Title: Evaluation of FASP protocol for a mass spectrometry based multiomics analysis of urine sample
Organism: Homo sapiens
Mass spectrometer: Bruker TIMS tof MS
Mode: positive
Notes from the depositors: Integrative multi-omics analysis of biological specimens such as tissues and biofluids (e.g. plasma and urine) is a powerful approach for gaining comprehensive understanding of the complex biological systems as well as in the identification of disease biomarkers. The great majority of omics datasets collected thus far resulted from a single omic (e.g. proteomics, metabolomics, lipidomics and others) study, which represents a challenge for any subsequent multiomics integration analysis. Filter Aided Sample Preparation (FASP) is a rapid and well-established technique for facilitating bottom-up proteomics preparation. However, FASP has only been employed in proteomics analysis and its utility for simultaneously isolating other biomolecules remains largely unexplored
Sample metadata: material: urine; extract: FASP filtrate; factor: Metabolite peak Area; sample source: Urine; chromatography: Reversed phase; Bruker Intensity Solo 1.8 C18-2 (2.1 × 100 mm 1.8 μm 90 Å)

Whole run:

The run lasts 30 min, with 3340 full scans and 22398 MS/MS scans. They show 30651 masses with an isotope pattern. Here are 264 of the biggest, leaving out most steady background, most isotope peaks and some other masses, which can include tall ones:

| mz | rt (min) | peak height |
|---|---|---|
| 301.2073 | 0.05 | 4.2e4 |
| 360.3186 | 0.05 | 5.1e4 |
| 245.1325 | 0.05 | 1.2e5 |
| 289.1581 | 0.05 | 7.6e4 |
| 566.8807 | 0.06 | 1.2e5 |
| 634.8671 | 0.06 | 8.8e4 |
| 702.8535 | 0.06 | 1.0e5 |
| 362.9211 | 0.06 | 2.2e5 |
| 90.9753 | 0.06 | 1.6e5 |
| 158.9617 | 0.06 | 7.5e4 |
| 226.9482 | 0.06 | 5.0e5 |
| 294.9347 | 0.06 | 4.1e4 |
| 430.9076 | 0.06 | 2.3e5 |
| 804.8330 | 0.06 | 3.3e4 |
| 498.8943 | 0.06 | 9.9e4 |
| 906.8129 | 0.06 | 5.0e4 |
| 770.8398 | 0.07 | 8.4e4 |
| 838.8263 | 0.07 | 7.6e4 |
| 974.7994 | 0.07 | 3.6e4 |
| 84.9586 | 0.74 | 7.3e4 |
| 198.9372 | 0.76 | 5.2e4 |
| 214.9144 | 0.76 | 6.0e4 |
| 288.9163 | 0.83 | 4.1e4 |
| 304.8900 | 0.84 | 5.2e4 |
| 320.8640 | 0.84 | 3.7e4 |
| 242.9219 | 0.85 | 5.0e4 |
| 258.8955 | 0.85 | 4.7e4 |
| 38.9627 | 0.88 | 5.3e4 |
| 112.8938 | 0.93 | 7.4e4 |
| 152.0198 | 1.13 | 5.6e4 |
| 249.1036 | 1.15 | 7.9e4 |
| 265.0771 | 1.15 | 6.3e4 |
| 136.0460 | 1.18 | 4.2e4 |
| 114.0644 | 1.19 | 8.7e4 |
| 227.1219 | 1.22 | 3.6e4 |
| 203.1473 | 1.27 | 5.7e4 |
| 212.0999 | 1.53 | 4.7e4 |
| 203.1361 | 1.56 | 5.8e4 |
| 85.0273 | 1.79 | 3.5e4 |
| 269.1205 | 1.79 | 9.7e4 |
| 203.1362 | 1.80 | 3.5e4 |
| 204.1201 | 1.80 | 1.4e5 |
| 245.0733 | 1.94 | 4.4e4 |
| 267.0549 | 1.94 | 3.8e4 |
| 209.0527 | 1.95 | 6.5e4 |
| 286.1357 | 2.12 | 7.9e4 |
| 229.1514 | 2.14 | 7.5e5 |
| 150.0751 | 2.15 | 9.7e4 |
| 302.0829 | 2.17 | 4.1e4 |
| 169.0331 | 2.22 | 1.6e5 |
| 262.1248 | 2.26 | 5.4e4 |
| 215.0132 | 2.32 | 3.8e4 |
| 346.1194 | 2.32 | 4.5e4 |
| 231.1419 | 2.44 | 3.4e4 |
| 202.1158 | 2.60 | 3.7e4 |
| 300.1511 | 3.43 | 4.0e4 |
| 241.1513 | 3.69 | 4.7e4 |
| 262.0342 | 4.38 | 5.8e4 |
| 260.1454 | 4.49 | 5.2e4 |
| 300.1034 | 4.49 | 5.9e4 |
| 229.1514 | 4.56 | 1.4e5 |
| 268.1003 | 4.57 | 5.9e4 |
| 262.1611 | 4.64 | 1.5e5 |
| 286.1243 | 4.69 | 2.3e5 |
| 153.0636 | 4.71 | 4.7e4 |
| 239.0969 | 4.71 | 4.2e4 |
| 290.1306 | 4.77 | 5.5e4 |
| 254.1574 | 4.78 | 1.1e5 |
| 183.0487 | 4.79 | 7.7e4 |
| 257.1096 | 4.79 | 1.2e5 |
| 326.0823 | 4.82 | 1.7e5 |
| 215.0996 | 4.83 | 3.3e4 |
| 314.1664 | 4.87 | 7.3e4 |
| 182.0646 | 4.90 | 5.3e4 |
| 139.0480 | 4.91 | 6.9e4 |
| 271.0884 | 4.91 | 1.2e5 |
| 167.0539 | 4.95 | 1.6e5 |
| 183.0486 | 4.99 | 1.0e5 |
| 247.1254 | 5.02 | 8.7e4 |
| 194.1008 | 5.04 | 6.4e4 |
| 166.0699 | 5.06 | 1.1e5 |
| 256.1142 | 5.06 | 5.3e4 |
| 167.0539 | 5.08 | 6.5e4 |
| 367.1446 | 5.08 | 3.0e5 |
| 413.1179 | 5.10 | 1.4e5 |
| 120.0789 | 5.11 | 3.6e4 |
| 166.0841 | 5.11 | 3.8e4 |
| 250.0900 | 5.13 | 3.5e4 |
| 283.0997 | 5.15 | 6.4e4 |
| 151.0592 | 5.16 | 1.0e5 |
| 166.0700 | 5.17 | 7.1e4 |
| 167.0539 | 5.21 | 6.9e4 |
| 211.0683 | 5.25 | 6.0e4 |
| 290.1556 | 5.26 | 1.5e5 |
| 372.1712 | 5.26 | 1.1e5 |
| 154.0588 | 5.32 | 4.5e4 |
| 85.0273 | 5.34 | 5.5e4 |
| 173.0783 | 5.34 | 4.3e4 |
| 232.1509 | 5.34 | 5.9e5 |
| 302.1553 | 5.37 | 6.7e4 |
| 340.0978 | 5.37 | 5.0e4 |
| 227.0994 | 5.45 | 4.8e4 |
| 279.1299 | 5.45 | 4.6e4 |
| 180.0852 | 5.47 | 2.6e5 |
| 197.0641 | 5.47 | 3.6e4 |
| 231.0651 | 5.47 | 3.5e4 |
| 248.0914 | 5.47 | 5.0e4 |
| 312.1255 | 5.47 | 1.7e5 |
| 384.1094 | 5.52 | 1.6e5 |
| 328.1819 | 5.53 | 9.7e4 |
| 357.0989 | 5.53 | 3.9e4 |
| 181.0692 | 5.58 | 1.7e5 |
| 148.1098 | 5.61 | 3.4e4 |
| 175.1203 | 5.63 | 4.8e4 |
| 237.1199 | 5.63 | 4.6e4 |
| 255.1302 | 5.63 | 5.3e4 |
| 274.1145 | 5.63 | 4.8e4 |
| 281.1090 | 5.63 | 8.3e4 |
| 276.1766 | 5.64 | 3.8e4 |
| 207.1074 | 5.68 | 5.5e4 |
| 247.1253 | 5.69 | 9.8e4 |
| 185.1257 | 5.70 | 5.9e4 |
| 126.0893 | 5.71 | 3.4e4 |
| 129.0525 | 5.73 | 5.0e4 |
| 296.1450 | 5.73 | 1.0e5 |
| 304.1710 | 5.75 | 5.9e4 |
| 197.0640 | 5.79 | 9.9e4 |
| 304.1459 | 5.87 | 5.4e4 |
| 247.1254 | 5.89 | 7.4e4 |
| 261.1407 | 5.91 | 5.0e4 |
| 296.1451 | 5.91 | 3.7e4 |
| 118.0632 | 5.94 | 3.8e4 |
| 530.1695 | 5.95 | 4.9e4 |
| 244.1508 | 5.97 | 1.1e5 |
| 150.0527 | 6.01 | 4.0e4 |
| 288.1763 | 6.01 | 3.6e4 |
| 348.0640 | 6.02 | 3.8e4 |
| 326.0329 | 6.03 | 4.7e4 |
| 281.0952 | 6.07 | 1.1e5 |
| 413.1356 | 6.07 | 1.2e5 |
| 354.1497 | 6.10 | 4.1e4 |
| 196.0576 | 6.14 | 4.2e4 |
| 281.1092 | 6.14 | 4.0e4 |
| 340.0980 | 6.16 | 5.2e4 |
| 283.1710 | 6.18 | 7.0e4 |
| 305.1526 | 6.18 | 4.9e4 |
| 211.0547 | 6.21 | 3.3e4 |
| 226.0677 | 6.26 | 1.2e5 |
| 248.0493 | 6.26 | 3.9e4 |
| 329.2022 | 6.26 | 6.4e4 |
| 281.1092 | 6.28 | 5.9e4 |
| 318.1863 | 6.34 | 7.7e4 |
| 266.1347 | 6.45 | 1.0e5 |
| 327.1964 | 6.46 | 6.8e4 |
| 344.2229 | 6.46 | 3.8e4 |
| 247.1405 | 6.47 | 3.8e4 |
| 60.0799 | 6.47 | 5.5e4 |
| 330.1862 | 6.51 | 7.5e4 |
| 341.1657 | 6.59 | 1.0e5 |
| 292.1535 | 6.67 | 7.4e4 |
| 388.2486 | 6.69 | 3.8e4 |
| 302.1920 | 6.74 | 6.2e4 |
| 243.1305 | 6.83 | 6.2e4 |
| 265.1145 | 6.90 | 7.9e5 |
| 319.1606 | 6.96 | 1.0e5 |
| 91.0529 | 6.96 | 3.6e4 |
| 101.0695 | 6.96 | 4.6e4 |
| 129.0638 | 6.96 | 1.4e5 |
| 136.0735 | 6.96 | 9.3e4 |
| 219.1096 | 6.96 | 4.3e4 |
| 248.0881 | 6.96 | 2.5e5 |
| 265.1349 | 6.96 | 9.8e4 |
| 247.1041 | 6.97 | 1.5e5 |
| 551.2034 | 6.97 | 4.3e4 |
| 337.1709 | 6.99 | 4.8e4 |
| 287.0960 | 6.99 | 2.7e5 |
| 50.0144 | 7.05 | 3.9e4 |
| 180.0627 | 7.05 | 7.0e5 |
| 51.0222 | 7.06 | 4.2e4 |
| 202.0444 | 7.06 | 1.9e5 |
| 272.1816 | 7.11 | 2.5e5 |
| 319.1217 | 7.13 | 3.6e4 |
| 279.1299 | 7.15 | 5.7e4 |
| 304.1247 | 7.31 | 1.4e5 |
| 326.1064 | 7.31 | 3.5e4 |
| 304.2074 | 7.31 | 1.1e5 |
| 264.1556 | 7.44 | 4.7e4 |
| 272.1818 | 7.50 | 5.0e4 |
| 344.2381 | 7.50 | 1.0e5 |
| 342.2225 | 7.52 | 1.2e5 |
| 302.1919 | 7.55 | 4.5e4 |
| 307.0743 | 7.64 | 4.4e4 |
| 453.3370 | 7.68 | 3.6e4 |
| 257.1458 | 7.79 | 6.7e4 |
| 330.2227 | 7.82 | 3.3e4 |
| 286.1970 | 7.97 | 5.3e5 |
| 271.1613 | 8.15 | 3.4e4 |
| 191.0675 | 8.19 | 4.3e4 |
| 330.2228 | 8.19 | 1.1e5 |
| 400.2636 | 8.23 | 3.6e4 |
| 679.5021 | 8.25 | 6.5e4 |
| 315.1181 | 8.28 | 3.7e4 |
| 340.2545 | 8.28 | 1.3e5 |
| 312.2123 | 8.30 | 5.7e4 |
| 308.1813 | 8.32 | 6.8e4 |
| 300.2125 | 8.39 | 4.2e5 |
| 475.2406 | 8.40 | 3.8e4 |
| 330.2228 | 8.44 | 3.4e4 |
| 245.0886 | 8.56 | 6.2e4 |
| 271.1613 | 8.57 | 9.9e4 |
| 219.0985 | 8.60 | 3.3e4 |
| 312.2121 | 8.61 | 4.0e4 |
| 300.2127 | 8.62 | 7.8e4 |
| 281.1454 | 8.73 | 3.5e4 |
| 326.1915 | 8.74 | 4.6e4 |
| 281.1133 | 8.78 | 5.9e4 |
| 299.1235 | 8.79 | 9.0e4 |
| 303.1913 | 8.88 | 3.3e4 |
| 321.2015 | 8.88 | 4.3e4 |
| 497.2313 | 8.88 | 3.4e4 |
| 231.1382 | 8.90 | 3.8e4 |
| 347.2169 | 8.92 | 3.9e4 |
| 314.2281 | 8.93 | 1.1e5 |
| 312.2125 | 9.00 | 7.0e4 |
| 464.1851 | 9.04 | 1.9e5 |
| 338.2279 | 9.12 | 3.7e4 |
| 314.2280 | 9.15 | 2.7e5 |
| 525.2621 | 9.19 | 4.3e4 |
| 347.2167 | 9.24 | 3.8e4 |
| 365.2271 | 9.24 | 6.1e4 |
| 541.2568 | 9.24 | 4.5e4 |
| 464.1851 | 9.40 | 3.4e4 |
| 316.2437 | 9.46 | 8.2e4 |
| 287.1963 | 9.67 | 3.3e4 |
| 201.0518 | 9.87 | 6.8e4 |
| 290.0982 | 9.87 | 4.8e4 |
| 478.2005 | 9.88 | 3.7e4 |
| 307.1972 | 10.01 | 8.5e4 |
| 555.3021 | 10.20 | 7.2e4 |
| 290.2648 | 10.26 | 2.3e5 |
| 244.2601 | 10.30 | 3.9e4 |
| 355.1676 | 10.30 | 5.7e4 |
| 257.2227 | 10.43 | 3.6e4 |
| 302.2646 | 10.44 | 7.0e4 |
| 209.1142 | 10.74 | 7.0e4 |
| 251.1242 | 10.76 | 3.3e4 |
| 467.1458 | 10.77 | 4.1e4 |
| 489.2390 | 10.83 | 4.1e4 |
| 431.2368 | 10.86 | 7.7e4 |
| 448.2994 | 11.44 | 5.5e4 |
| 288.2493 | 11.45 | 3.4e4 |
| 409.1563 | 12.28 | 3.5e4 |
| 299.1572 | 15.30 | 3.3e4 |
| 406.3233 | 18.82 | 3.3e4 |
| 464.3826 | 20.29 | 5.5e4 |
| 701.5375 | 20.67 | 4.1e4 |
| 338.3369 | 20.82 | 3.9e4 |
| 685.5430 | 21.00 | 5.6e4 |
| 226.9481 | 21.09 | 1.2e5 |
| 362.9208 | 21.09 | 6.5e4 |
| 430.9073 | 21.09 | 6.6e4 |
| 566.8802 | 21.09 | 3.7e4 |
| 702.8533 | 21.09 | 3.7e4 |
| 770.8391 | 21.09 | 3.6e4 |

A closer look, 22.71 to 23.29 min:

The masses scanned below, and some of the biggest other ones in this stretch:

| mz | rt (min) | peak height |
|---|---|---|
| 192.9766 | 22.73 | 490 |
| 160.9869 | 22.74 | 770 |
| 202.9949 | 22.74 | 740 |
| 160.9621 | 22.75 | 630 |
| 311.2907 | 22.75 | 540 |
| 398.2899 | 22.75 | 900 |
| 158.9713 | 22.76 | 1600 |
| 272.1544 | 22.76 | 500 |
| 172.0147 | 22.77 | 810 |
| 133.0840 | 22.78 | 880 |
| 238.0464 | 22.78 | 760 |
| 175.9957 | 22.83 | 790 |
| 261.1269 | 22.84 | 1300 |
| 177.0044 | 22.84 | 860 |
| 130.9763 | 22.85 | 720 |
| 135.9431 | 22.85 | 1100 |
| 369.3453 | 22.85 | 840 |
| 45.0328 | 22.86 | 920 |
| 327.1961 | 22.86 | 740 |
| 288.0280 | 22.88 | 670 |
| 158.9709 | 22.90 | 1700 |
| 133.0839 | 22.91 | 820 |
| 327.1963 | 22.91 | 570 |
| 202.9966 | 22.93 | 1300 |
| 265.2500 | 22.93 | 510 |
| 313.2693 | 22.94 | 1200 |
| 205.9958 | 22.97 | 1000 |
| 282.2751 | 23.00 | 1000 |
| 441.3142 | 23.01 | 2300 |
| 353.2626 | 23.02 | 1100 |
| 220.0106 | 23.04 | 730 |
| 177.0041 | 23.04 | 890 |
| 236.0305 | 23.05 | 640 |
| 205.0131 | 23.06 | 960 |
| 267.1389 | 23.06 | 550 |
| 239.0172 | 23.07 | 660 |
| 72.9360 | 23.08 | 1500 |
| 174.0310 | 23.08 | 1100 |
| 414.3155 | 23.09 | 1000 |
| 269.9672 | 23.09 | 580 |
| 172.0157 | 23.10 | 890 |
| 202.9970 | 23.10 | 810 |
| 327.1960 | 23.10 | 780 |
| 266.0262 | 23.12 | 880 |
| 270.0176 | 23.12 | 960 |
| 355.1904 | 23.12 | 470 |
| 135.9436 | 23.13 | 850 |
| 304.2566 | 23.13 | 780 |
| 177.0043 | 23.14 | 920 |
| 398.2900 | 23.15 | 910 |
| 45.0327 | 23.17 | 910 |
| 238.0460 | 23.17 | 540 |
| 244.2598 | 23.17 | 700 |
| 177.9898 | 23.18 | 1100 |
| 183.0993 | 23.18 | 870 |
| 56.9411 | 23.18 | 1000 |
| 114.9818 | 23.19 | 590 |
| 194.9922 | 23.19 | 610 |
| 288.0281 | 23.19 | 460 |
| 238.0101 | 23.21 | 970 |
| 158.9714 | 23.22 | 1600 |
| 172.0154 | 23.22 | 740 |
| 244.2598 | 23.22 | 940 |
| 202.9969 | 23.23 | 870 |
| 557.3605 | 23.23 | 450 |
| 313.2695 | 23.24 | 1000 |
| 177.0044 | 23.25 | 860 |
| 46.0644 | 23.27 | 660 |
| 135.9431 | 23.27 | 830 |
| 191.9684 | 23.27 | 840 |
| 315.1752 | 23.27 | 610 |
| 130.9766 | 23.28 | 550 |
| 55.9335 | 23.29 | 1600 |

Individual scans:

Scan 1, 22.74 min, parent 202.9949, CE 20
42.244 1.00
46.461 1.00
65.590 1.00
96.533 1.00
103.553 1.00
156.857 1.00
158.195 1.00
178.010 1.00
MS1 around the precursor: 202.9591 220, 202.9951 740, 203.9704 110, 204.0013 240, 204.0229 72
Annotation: Likely inorganic or metal-containing ion. This scan alone may not settle the call. (p = 0.78)

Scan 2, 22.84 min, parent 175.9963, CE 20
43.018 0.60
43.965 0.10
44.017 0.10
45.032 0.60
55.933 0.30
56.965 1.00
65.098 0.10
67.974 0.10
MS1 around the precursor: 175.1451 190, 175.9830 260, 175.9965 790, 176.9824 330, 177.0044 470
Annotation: Unassigned.

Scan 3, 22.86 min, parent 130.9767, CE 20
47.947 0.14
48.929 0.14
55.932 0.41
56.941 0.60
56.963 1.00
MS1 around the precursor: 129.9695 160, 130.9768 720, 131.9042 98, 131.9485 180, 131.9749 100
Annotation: Likely inorganic or metal-containing ion. (p = 0.65)

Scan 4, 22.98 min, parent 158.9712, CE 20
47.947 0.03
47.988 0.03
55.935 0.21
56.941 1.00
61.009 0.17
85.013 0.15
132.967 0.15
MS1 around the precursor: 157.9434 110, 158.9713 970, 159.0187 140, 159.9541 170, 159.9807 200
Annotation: Likely inorganic or metal-containing ion. (p = 0.65)

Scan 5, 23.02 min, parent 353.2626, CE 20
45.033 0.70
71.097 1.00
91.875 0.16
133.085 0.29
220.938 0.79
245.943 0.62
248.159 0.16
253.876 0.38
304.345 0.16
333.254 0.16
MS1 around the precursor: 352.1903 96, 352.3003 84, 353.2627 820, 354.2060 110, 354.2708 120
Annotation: Best ion formula, uncertain: C21H37O4+. Another ion of the same compound would help confirm this. Some main peaks are unassigned, so the spectrum may be mixed.

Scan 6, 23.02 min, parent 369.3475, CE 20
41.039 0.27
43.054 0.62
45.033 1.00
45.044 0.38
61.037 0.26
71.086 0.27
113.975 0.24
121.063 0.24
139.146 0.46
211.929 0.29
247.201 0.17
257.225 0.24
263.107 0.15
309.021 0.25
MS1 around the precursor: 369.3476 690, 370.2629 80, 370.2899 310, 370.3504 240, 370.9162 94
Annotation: Fragments with one fitting formula: 139.146 C10H19+, 71.086 C5H11+, 45.033 C2H5O+, 43.054 C3H7+, 41.039 C3H5+. Formula candidates: C22H45N2O2+, score 0.25.

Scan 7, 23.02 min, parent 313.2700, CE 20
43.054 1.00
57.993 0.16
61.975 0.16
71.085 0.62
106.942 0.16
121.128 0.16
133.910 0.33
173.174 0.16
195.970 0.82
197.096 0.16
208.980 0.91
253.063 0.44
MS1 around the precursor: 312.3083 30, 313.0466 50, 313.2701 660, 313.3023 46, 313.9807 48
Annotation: Best ion formula, uncertain: C19H37O3+. This scan alone may not settle the call. Some main peaks are unassigned, so the spectrum may be mixed.

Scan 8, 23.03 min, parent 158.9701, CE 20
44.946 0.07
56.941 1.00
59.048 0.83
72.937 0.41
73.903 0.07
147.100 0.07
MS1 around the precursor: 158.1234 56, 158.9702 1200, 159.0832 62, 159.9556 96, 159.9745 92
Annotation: Likely inorganic or metal-containing ion. (p = 0.80)

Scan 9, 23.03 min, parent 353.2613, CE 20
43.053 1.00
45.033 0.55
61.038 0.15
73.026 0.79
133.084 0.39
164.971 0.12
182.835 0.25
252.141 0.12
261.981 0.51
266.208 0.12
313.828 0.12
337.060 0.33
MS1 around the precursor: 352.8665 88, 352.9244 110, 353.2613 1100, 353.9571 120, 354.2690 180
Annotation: Fragments with one fitting formula: 45.033 C2H5O+, 43.053 C3H7+.

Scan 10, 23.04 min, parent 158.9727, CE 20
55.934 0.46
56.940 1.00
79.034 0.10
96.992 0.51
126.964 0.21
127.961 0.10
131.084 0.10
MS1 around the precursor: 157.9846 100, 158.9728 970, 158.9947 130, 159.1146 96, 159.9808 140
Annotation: Likely inorganic or metal-containing ion. (p = 0.65)

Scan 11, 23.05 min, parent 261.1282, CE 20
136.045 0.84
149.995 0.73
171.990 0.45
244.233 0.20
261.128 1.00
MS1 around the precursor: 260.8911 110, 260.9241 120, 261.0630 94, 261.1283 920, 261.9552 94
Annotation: Best ion formula, uncertain: C10H22NaO6+. Another ion of the same compound would help confirm this. Some main peaks are unassigned, so the spectrum may be mixed.

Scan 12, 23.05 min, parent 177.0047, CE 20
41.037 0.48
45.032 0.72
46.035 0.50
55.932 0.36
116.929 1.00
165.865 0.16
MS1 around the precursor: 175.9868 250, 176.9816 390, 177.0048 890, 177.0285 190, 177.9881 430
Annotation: Fragments with one fitting formula: 45.032 C2H5O+, 41.037 C3H5+.

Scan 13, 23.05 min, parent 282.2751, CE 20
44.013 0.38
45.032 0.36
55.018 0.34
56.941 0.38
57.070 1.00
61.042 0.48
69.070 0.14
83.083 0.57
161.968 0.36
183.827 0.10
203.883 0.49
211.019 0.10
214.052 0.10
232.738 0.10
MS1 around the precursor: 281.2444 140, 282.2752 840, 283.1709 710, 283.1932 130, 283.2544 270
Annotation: Best ion formula, uncertain: C18H36NO+. This scan alone may not settle the call. Some main peaks are unassigned, so the spectrum may be mixed.

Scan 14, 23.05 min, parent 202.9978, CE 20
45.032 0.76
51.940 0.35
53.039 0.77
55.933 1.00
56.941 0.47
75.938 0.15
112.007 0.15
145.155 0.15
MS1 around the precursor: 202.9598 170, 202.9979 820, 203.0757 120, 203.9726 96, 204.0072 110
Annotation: Reads as iron adduct ion (FeC6H11O4+). This scan alone may not settle the call. (p = 0.77)

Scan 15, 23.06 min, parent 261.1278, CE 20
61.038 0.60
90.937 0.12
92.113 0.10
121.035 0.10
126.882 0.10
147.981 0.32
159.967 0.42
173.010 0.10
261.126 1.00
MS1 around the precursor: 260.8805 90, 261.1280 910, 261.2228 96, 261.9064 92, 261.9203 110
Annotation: Best ion formula, uncertain: C10H22NaO6+. Another ion of the same compound would help confirm this. Some main peaks are unassigned, so the spectrum may be mixed.

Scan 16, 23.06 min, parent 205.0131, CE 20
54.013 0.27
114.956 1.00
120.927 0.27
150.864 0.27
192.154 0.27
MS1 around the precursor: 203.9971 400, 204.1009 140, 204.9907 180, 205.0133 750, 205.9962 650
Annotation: Likely inorganic or metal-containing ion. (p = 0.65)

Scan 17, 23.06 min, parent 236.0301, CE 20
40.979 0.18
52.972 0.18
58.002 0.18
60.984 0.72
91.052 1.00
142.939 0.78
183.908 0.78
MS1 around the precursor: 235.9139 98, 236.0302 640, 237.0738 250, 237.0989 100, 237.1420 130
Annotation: Likely inorganic or metal-containing ion. (p = 0.65)

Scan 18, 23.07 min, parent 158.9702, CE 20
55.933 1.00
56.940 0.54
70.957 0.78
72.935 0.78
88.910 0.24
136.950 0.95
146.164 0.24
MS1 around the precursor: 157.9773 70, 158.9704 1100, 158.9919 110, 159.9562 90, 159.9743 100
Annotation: Likely inorganic or metal-containing ion. (p = 0.80)

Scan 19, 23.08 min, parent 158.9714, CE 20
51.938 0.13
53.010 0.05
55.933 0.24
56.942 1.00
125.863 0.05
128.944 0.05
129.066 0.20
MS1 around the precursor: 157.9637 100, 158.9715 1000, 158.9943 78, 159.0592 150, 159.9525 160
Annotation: Likely inorganic or metal-containing ion. (p = 0.65)

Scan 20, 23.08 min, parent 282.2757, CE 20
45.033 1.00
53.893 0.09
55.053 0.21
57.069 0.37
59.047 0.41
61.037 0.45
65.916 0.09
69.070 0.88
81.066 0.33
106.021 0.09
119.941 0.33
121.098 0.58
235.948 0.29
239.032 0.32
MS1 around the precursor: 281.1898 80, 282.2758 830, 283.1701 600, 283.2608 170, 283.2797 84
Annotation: Ion formula C18H36NO+; adduct and structure open. This scan alone may not settle the call. (p = 0.93).
Peak assignments: m/z 45.033 C2H5O+ | m/z 55.053 C4H7+ | m/z 57.069 C4H9+ | m/z 59.047 C3H7O+ | m/z 69.070 C5H9+

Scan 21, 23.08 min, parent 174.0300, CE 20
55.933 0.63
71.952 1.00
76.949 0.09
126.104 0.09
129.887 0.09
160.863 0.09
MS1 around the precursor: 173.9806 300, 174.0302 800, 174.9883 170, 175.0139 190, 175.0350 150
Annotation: Likely inorganic or metal-containing ion. (p = 0.65)

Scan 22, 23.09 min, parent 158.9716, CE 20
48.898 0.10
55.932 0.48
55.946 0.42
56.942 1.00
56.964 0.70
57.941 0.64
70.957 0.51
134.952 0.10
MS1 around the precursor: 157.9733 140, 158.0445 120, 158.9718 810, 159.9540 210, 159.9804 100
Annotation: Likely inorganic or metal-containing ion. (p = 0.65)

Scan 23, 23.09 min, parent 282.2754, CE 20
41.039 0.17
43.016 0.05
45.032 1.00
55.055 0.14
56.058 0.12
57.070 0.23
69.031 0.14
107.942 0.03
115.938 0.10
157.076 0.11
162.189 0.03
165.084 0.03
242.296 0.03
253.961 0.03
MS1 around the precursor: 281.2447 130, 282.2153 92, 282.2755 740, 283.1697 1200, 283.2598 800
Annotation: Ion formula C18H36NO+; adduct and structure open. This scan alone may not settle the call. (p = 0.92).
Peak assignments: m/z 41.039 C3H5+ | m/z 43.016 C2H3O+ | m/z 45.032 C2H5O+ | m/z 55.055 C4H7+ | m/z 57.070 C4H9+

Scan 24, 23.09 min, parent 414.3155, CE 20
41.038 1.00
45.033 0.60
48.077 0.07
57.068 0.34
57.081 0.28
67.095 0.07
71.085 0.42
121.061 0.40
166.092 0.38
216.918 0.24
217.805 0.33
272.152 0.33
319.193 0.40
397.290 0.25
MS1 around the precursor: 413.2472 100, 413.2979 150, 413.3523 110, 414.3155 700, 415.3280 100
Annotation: Precursor loses NH3 to 397.290. Fragments with one fitting formula: 71.085 C5H11+, 57.068 C4H9+, 45.033 C2H5O+, 41.038 C3H5+.

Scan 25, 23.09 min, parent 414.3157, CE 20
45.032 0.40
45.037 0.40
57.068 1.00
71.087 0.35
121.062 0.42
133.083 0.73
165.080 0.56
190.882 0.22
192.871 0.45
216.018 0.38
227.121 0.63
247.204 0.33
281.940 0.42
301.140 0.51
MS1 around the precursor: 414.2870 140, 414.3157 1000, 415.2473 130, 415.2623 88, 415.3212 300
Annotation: Fragments with one fitting formula: 71.087 C5H11+, 45.032 C2H5O+.

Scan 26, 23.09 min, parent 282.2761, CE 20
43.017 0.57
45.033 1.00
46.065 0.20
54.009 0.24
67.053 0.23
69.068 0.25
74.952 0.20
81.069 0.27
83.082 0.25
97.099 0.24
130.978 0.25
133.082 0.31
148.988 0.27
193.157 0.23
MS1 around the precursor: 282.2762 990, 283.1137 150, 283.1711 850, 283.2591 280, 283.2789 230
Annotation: Ion formula C18H36NO+; adduct and structure open. This scan alone may not settle the call. (p = 0.93).
Peak assignments: m/z 43.017 C2H3O+ | m/z 45.033 C2H5O+ | m/z 46.065 C2H8N+ | m/z 67.053 C5H7+ | m/z 69.068 C5H9+ | m/z 81.069 C6H9+ | m/z 97.099 C7H13+
Structure candidates, most likely first: Palmitoylethanolamide, CCCCCCCCCCCCCCCC(=O)NCCO as [M+H-H2O]+ (0.09) | CC[N+](C)(CC)CCOCCC1CCC2CC1C2(C)C as [M]+ (0.04) | other (0.87)

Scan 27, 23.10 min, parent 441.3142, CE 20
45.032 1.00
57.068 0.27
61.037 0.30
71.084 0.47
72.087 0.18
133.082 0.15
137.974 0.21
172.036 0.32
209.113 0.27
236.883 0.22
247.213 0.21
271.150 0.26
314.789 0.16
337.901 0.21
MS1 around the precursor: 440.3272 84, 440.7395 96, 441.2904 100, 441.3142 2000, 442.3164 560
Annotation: Best ion formula, uncertain: C25H45O6+. This scan alone may not settle the call. (p = 0.72).
Peak assignments: m/z 45.032 C2H5O+ | m/z 57.068 C4H9+ | m/z 71.084 C5H11+ | m/z 271.150 C14H23O5+
Structure candidates for C25H44O6 [M+H]+, most likely first: CCCCCCCCCc1ccc(OCCOCCOCCOCCOCCO)cc1 (0.28) | CCCCCCCCCc1ccccc1OCCOCCOCCOCCOCCO (0.04) | other (0.68)

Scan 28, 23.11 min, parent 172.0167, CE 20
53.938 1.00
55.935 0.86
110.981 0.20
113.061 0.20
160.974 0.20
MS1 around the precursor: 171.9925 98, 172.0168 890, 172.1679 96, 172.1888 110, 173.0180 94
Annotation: Likely inorganic or metal-containing ion. (p = 0.65)

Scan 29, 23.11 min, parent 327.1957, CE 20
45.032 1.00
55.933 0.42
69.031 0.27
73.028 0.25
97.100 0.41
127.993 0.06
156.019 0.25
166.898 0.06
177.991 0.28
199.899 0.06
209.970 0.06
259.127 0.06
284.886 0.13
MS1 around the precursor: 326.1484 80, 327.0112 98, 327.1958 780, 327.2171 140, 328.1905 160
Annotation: Fragments with one fitting formula: 97.100 C7H13+, 73.028 C3H5O2+, 45.032 C2H5O+.

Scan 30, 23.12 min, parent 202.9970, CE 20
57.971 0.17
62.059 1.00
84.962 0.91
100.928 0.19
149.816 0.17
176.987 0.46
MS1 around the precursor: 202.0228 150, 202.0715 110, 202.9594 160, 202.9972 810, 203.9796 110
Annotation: Likely inorganic or metal-containing ion. (p = 0.65)

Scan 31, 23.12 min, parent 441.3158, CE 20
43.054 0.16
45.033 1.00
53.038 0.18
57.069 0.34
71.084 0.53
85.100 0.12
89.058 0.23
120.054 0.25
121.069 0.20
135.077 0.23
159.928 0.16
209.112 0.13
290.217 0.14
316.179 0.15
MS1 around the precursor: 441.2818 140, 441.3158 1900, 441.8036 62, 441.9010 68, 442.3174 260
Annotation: Best ion formula, uncertain: C25H45O6+. This scan alone may not settle the call. (p = 0.72).
Peak assignments: m/z 43.054 C3H7+ | m/z 45.033 C2H5O+ | m/z 53.038 C4H5+ | m/z 57.069 C4H9+ | m/z 71.084 C5H11+ | m/z 85.100 C6H13+
Structure candidates for C25H44O6 [M+H]+, most likely first: CCCCCCCCCc1ccc(OCCOCCOCCOCCOCCO)cc1 (0.28) | CCCCCCCCCc1ccccc1OCCOCCOCCOCCOCCO (0.04) | other (0.68)

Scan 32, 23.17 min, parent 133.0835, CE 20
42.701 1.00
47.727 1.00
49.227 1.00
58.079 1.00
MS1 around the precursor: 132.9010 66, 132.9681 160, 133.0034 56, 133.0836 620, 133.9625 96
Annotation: Ion formula C6H13O3+; adduct and structure open. This scan alone may not settle the call. Some main peaks are unassigned, so the spectrum may be mixed.

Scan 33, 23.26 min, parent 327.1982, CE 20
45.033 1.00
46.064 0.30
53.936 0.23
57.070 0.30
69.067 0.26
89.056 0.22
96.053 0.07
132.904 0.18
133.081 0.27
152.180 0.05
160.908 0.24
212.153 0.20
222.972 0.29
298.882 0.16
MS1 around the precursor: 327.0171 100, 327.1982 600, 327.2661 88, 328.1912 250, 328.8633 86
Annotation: Best ion formula, uncertain: C14H31O8+. The call may need more than this one scan. Some main peaks are unassigned, so the spectrum may be mixed.

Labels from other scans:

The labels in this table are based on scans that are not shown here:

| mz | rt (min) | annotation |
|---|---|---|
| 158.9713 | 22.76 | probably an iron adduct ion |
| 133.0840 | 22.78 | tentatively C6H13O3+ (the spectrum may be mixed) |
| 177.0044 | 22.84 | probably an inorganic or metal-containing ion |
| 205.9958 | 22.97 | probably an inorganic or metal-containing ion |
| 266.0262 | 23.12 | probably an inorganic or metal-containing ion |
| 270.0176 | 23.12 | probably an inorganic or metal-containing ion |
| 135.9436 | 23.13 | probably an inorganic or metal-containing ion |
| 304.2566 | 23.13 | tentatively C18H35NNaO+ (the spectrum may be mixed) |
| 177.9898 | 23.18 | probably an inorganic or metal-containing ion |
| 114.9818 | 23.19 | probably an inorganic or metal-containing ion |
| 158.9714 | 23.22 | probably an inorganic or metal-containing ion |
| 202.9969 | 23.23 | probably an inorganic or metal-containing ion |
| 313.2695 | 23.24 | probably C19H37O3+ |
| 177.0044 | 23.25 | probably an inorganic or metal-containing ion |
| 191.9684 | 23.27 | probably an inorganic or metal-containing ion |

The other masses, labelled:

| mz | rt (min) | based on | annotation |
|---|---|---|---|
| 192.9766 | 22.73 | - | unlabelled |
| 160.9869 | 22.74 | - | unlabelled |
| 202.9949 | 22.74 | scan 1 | probably an inorganic or metal-containing ion |
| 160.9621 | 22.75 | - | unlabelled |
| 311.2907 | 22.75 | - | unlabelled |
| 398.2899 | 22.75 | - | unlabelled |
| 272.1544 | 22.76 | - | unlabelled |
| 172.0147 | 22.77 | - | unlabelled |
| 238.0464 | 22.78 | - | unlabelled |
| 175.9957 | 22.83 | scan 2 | unlabelled |
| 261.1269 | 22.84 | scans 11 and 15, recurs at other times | tentatively C10H22NaO6+ (the spectrum may be mixed) (perhaps background, or a peak's tail) |
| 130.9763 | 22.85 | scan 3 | probably an inorganic or metal-containing ion |
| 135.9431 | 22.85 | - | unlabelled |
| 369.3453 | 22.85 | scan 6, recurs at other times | unlabelled (perhaps background, or a peak's tail) |
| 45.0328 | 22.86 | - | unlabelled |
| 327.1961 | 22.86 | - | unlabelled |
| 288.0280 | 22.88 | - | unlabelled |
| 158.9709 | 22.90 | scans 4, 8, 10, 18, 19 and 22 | probably an inorganic or metal-containing ion |
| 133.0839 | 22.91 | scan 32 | probably C6H13O3+ (the spectrum may be mixed) |
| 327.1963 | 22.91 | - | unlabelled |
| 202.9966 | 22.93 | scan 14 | probably an iron adduct ion |
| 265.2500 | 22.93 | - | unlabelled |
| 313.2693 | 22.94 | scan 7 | tentatively C19H37O3+ (the spectrum may be mixed) |
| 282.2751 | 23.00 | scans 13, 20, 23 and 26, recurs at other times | tentatively C18H36NO+ (the spectrum may be mixed) (perhaps background, or a peak's tail) |
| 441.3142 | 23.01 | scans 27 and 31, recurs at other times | tentatively C25H45O6+ (perhaps background, or a peak's tail) |
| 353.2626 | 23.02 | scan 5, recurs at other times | tentatively C21H37O4+ (the spectrum may be mixed) (perhaps background, or a peak's tail) |
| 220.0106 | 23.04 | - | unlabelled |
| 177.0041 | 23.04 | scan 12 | unlabelled |
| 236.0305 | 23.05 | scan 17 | probably an inorganic or metal-containing ion |
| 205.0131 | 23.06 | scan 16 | probably an inorganic or metal-containing ion |
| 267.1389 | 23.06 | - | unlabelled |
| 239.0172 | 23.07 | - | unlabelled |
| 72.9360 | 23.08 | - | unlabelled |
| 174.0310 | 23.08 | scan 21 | probably an inorganic or metal-containing ion |
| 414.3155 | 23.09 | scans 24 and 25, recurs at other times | unlabelled (perhaps background, or a peak's tail) |
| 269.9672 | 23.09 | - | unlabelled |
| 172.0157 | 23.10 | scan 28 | probably an inorganic or metal-containing ion |
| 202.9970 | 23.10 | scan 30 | probably an inorganic or metal-containing ion |
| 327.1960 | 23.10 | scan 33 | tentatively C14H31O8+ (the spectrum may be mixed) |
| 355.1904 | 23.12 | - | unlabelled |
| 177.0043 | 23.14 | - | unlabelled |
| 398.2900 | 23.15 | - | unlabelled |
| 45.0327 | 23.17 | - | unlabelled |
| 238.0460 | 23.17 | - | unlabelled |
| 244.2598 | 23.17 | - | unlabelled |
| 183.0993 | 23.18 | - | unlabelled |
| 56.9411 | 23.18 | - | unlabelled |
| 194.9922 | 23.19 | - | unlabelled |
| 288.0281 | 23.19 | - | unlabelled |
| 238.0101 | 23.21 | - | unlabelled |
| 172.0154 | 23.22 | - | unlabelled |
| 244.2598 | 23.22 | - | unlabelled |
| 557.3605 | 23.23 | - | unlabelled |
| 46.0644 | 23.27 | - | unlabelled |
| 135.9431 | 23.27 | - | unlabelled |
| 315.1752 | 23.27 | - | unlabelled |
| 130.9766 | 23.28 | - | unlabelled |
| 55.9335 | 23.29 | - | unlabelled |